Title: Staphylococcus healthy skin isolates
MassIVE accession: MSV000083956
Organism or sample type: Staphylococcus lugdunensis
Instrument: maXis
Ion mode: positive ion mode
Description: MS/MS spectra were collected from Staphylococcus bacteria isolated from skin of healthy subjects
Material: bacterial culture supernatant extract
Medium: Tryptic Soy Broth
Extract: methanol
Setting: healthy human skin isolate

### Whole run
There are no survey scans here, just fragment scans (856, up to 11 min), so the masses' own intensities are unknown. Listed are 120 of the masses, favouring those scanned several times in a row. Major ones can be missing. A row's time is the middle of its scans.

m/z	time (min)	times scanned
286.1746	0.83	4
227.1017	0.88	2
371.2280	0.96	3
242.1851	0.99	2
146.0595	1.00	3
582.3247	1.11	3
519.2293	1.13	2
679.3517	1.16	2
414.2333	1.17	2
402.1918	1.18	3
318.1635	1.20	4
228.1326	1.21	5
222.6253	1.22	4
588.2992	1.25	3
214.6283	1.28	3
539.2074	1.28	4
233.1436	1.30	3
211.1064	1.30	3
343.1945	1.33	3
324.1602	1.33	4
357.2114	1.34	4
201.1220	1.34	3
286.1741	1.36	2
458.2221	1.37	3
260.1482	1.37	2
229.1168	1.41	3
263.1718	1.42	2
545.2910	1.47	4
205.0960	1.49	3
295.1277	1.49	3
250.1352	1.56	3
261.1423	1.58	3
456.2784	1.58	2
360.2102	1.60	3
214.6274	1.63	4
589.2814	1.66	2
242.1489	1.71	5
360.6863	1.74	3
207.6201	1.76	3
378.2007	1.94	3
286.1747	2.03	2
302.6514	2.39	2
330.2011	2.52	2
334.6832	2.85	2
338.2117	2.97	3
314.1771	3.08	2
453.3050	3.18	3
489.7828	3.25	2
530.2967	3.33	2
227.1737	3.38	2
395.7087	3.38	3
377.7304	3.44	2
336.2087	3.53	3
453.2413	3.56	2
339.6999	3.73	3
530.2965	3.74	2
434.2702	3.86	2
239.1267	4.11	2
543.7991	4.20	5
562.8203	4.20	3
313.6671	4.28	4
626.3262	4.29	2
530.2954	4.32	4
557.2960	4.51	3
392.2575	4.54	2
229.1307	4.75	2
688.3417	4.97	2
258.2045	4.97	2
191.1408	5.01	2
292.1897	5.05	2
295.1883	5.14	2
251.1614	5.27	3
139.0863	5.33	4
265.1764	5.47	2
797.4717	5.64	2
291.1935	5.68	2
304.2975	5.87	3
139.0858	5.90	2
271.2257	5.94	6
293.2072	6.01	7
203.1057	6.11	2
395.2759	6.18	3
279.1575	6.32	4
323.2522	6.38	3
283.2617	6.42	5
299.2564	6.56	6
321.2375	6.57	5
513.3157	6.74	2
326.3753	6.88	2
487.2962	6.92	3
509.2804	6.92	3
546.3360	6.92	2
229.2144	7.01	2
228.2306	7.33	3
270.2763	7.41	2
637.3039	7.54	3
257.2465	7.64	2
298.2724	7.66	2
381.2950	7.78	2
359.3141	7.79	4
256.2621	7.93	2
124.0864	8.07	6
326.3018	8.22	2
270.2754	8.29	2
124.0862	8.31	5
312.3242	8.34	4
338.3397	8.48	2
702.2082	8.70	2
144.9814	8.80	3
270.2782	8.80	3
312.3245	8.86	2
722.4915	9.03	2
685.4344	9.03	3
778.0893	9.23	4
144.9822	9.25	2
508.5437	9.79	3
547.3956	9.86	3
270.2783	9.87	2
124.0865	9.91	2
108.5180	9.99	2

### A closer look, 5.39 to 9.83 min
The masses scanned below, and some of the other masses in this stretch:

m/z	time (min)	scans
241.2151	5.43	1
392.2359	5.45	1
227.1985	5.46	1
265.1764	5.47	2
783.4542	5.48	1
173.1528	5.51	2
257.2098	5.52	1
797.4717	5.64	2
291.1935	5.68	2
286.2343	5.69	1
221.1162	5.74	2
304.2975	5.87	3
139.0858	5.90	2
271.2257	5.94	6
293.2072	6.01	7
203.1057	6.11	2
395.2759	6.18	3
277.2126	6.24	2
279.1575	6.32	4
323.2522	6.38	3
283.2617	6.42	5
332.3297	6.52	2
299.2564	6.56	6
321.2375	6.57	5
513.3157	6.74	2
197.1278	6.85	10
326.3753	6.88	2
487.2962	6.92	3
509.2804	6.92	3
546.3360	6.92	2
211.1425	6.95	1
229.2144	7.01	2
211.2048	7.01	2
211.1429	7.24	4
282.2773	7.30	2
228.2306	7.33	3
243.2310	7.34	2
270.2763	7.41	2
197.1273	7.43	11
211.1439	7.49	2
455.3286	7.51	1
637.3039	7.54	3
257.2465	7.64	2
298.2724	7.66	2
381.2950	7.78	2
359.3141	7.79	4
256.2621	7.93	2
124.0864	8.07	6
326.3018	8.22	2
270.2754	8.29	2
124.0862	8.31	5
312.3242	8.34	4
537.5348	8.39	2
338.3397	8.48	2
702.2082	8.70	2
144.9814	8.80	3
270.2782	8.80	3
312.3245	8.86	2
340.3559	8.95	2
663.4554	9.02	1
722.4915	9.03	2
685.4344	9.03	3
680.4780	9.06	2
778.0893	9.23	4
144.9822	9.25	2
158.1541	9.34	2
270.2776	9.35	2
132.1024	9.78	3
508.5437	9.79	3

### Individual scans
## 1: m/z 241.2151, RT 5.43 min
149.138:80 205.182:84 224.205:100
Tentative composition C15H29O2+. A better scan would help confirm this.

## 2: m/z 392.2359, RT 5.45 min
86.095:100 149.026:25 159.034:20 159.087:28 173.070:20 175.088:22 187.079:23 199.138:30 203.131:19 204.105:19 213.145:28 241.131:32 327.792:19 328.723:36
Fragments with one fitting formula: 86.095 C5H12N+. Possible markers: 86.095 (leucine or isoleucine immonium). Formula: undetermined. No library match.

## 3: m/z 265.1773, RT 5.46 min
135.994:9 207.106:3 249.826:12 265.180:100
Tentative composition C14H26NaO3+. This ion alone may not settle the call.

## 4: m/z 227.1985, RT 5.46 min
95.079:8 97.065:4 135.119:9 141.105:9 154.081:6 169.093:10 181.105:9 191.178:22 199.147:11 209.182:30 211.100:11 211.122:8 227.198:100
Tentative composition C14H27O2+. A better scan would help confirm this.

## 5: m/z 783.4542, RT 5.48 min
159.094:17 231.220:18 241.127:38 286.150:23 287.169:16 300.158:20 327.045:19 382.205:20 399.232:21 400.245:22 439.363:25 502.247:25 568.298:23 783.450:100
Tentative composition C40H63N8O6S+. A better scan would help confirm this. Confidence 0.71.
Peak assignments:
783.450 = C40H63N8O6S+ precursor
568.298 = C30H42N5O4S+
231.220 = C11H27N4O+
159.094 = C7H15N2S+
Structure candidates for C40H62N8O6S [M+H]+, most likely first:
Lugdunin, CC(C)CC1NC(=O)C(Cc2c[nH]c3ccccc23)NC(=O)C(C(C)C)NC(=O)C2CSC(N2)C(C(C)C)NC(=O)C(C(C)C)NC(=O)C(C(C)C)NC1=O (0.24)
CCC(C)C1NC(=O)C(Cc2c[nH]c3ccccc23)NC(=O)C(C(C)C)NC(=O)C2CSC(N2)C(C(C)C)NC(=O)C(C(C)C)NC(=O)C(C(C)C)NC1=O (0.05)
CC(C)CC1NC(=O)C(C(C)C)NC(=O)C(C(C)C)NC(=O)C(C(C)C)NC(=O)C2CSC(N2)C(C(C)C)NC(=O)C(Cc2c[nH]c3ccccc23)NC1=O (0.04)
other (0.67)

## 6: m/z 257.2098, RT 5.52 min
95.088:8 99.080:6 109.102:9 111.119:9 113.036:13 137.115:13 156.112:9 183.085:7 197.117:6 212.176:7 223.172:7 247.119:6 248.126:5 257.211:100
Tentative composition C15H29O3+. A better scan would help confirm this.

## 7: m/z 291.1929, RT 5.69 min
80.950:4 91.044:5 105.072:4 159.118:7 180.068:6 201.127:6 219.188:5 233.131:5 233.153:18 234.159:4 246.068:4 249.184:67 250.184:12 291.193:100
The ion is C18H27O3+. A better scan would help confirm this. Confidence 0.92.
Peak assignments:
291.193 = C18H27O3+ precursor
249.184 = C16H25O2+ (loss of C2H2O)
233.153 = C15H21O2+ (loss of C3H6O)
201.127 = C14H17O+ (loss of C4H10O2)
159.118 = C12H15+
Structure candidates for C18H26O3 [M+H]+, most likely first:
Octinoxate, CCCCC(CC)COC(=O)C=Cc1ccc(OC)cc1 (0.12)
COc1cc(C)c(OC(C)=O)c2c1C(C)CCC2C(C)C (0.03)
other (0.85)

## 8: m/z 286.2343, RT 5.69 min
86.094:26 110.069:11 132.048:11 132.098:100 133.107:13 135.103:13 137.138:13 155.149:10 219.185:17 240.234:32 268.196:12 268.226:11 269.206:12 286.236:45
The ion is C16H32NO3+. A better scan would help confirm this. Some main peaks are unassigned, so the spectrum may be mixed.

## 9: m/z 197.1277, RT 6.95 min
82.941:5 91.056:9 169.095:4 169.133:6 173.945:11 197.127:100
Tentative composition C10H17N2O2+.

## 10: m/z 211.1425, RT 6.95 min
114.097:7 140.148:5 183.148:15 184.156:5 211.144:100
Tentative composition C11H19N2O2+.

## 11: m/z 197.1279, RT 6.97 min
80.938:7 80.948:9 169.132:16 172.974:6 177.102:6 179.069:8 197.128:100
Tentative composition C10H17N2O2+. A better scan would help confirm this.

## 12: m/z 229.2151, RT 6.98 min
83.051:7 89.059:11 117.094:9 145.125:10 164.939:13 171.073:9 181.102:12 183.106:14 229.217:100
The ion is C14H29O2+. A better scan would help confirm this.

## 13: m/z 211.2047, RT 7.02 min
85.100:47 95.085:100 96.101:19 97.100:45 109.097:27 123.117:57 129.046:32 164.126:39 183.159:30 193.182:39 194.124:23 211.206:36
Tentative composition C14H27O+. Confidence 0.77.
Peak assignments:
211.206 = C14H27O+ precursor
123.117 = C9H15+ (loss of C5H12O)
97.100 = C7H13+
95.085 = C7H11+
85.100 = C6H13+

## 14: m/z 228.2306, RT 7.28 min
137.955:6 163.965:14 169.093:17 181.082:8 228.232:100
Tentative composition C14H30NO+. A better scan would help confirm this.

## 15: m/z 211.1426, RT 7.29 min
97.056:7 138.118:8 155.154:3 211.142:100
Tentative composition C11H19N2O2+. A better scan would help confirm this.

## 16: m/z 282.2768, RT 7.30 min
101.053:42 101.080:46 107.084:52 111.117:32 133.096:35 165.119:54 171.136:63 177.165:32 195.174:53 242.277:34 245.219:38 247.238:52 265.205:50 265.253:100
Losses from the precursor: NH3 to 265.253, H2O + NH3 to 247.238. Fragments with one fitting formula: 111.117 C8H15+. Formula: undetermined. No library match.

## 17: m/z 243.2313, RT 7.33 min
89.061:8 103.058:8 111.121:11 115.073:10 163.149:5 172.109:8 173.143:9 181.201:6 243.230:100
Tentative composition C15H31O2+. A better scan would help confirm this.

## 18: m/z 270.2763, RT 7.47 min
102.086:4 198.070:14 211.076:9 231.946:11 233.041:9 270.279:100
Tentative composition C17H36NO+. A better scan would help confirm this.

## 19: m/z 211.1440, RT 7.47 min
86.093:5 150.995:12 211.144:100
Tentative composition C11H19N2O2+. A better scan would help confirm this.

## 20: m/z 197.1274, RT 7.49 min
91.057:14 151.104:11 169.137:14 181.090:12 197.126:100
Tentative composition C10H17N2O2+.

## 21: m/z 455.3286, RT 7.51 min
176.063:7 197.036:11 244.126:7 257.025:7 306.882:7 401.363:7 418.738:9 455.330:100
Tentative composition C24H48NaO6+. This ion alone may not settle the call.

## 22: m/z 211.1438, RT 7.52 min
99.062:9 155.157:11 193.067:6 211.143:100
Tentative composition C11H19N2O2+. A better scan would help confirm this.

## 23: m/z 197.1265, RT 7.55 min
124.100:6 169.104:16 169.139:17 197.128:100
Tentative composition C10H17N2O2+. A better scan would help confirm this.

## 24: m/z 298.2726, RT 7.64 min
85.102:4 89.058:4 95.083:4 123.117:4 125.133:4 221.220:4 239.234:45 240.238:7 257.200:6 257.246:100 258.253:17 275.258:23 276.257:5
The ion is C18H36NO2+. Confidence 0.95.
Peak assignments:
257.246 = C16H33O2+ (loss of C2H3N)
239.234 = C16H31O+ (loss of C2H5NO)

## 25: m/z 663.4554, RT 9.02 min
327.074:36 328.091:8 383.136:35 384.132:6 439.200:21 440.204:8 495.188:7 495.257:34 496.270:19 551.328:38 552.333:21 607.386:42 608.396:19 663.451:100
Ion C42H64O4P+, likely [M+H]+ of C42H63O4P; structure open. Confidence 0.93.
Peak assignments:
663.451 = C42H64O4P+ precursor
607.386 = C38H56O4P+ (loss of C4H8)
551.328 = C34H48O4P+
439.200 = C26H32O4P+
383.136 = C22H24O4P+
327.074 = C18H16O4P+
Structure candidates for C42H63O4P [M+H]+, most likely first:
Tris(2,4-di-tert-butylphenyl)phosphate, CC(C)(C)c1ccc(OP(=O)(Oc2ccc(C(C)(C)C)cc2C(C)(C)C)Oc2ccc(C(C)(C)C)cc2C(C)(C)C)c(C(C)(C)C)c1 (0.43)
tris(2,6-ditert-butylphenyl) phosphate, CC(C)(C)c1cccc(C(C)(C)C)c1OP(=O)(Oc1c(C(C)(C)C)cccc1C(C)(C)C)Oc1c(C(C)(C)C)cccc1C(C)(C)C (0.04)
other (0.53)

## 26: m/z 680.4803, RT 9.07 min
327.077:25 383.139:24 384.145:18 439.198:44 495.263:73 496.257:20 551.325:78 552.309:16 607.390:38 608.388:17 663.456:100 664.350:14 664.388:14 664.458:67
Comes out with scan 25, and together they fit one molecule, C42H63O4P, as [M+H]+ there and [M+NH4]+ here. [M+NH4]+ of C42H63O4P, probably Tris(2,4-di-tert-butylphenyl)phosphate, CC(C)(C)c1ccc(OP(=O)(Oc2ccc(C(C)(C)C)cc2C(C)(C)C)Oc2ccc(C(C)(C)C)cc2C(C)(C)C)c(C(C)(C)C)c1. Confidence 0.80.
Peak assignments:
663.456 = C42H64O4P+ (loss of NH3)
608.388 = C37H55NO4P+ (loss of C5H12)
607.390 = C38H56O4P+ (loss of C4H11N)
551.325 = C34H48O4P+
496.257 = C29H39NO4P+
495.263 = C30H40O4P+
439.198 = C26H32O4P+
383.139 = C22H24O4P+
Structure candidates for C42H63O4P [M+NH4]+, most likely first:
Tris(2,4-di-tert-butylphenyl)phosphate, CC(C)(C)c1ccc(OP(=O)(Oc2ccc(C(C)(C)C)cc2C(C)(C)C)Oc2ccc(C(C)(C)C)cc2C(C)(C)C)c(C(C)(C)C)c1 (0.80)
other (0.20)

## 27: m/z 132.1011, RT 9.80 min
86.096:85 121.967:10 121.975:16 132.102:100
Ion C6H14NO2+, likely [M+H]+ of C6H13NO2; structure open. Confidence 0.95.
Peak assignments:
132.102 = C6H14NO2+ precursor
86.096 = C5H12N+ (loss of CH2O2)

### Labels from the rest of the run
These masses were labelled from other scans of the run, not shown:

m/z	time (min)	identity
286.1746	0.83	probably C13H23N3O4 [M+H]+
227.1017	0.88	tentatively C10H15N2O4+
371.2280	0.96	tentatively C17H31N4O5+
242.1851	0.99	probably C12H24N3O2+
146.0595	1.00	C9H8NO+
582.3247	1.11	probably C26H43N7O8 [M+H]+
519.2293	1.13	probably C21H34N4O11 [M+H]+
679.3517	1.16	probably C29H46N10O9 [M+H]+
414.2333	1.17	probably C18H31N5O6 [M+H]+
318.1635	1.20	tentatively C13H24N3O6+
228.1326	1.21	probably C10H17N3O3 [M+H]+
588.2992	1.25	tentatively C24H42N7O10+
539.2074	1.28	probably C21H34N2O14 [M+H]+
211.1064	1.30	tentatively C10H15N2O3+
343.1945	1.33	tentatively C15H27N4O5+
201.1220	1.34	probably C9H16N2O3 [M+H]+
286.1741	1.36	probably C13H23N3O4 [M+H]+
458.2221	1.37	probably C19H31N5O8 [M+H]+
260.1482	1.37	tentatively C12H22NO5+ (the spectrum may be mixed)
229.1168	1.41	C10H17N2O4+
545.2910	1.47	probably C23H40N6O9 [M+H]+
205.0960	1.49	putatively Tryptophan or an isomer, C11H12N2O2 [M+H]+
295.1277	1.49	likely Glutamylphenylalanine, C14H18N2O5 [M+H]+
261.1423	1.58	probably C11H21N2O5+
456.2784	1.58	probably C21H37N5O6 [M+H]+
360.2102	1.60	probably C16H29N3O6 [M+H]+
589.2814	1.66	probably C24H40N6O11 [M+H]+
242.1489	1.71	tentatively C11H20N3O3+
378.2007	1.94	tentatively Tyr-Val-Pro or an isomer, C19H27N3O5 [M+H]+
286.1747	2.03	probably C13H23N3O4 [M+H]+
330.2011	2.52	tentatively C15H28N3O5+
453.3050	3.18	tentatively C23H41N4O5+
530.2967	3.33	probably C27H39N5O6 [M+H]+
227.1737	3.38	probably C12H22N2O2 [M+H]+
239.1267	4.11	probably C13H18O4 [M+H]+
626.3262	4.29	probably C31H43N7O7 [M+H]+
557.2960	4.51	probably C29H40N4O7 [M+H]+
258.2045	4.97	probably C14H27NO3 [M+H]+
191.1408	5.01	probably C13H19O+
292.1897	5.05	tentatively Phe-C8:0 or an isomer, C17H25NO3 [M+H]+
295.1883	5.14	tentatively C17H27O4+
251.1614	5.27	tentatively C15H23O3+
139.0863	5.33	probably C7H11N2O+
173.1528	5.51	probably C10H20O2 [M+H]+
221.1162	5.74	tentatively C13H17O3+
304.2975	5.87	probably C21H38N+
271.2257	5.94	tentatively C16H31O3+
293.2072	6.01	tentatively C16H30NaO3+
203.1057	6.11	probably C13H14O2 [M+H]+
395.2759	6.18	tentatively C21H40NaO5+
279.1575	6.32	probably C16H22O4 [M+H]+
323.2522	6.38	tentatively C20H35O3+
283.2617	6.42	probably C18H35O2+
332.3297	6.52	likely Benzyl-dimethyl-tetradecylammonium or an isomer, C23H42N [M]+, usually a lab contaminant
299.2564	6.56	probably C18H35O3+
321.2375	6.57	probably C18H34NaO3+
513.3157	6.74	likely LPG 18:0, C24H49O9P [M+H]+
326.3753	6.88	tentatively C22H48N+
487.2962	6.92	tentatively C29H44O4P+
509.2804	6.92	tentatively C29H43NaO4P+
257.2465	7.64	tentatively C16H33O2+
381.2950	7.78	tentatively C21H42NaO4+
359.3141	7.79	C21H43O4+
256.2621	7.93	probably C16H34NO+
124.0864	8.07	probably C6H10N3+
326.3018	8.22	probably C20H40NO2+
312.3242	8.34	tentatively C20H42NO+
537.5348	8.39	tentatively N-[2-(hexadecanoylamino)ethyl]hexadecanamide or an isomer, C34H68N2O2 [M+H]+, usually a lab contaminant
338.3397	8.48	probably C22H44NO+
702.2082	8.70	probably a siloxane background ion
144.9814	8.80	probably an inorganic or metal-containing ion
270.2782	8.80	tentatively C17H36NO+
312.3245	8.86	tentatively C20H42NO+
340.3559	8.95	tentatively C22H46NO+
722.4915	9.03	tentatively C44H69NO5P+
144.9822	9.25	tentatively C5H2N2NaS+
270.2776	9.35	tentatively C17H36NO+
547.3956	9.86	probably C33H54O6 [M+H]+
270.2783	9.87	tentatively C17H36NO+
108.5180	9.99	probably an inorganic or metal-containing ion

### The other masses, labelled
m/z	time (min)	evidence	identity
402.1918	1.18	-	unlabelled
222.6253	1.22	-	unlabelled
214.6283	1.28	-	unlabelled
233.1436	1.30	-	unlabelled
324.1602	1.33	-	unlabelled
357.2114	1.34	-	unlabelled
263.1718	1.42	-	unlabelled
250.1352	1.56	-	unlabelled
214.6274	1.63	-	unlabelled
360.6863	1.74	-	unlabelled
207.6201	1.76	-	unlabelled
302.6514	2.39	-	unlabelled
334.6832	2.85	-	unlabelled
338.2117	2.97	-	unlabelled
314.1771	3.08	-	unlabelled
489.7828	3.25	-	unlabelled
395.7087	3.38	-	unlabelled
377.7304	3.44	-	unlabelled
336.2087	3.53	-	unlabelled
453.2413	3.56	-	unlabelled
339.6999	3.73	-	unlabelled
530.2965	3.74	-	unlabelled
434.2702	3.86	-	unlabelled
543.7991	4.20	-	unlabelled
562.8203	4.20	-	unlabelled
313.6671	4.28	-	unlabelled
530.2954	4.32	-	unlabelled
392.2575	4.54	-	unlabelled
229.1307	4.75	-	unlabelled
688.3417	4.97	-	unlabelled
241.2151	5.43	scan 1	tentatively C15H29O2+
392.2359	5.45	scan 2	unlabelled
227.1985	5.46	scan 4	tentatively C14H27O2+
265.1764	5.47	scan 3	tentatively C14H26NaO3+
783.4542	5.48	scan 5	tentatively C40H63N8O6S+
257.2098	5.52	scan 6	tentatively C15H29O3+
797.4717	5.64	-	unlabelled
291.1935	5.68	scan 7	probably C18H27O3+
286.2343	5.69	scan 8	probably C16H32NO3+ (the spectrum may be mixed)
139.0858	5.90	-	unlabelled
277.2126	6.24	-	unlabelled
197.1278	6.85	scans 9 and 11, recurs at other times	tentatively C10H17N2O2+ (perhaps background, or a peak's tail)
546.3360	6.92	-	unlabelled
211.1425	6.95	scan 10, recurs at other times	tentatively C11H19N2O2+ (perhaps background, or a peak's tail)
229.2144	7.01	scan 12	probably C14H29O2+
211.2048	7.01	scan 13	tentatively C14H27O+
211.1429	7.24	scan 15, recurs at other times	tentatively C11H19N2O2+ (perhaps background, or a peak's tail)
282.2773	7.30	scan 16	unlabelled
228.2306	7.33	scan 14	tentatively C14H30NO+
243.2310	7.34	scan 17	tentatively C15H31O2+
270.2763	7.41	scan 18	tentatively C17H36NO+
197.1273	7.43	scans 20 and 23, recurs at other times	tentatively C10H17N2O2+ (perhaps background, or a peak's tail)
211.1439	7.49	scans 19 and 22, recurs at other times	tentatively C11H19N2O2+ (perhaps background, or a peak's tail)
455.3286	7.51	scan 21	tentatively C24H48NaO6+
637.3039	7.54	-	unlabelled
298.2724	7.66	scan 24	C18H36NO2+
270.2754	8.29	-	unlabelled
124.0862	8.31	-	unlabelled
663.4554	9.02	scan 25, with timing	probably [M+H]+ of the molecule that gives 680.4780 (likely Tris(2,4-di-tert-butylphenyl)phosphate), usually a lab contaminant
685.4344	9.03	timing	probably [M+Na]+ of the molecule that gives 680.4780 (likely Tris(2,4-di-tert-butylphenyl)phosphate), usually a lab contaminant
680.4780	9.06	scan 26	likely Tris(2,4-di-tert-butylphenyl)phosphate, C42H63O4P [M+NH4]+, usually a lab contaminant
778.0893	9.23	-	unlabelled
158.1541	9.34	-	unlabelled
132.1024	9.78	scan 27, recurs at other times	probably C6H13NO2 [M+H]+ (perhaps background, or a peak's tail)
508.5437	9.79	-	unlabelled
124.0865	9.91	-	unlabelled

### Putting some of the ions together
- At 9.06 min, 3 masses probably come from one molecule, likely Tris(2,4-di-tert-butylphenyl)phosphate (C42H63O4P), usually a lab contaminant: 680.4780 [M+NH4]+, 663.4554 [M+H]+ and 685.4344 [M+Na]+.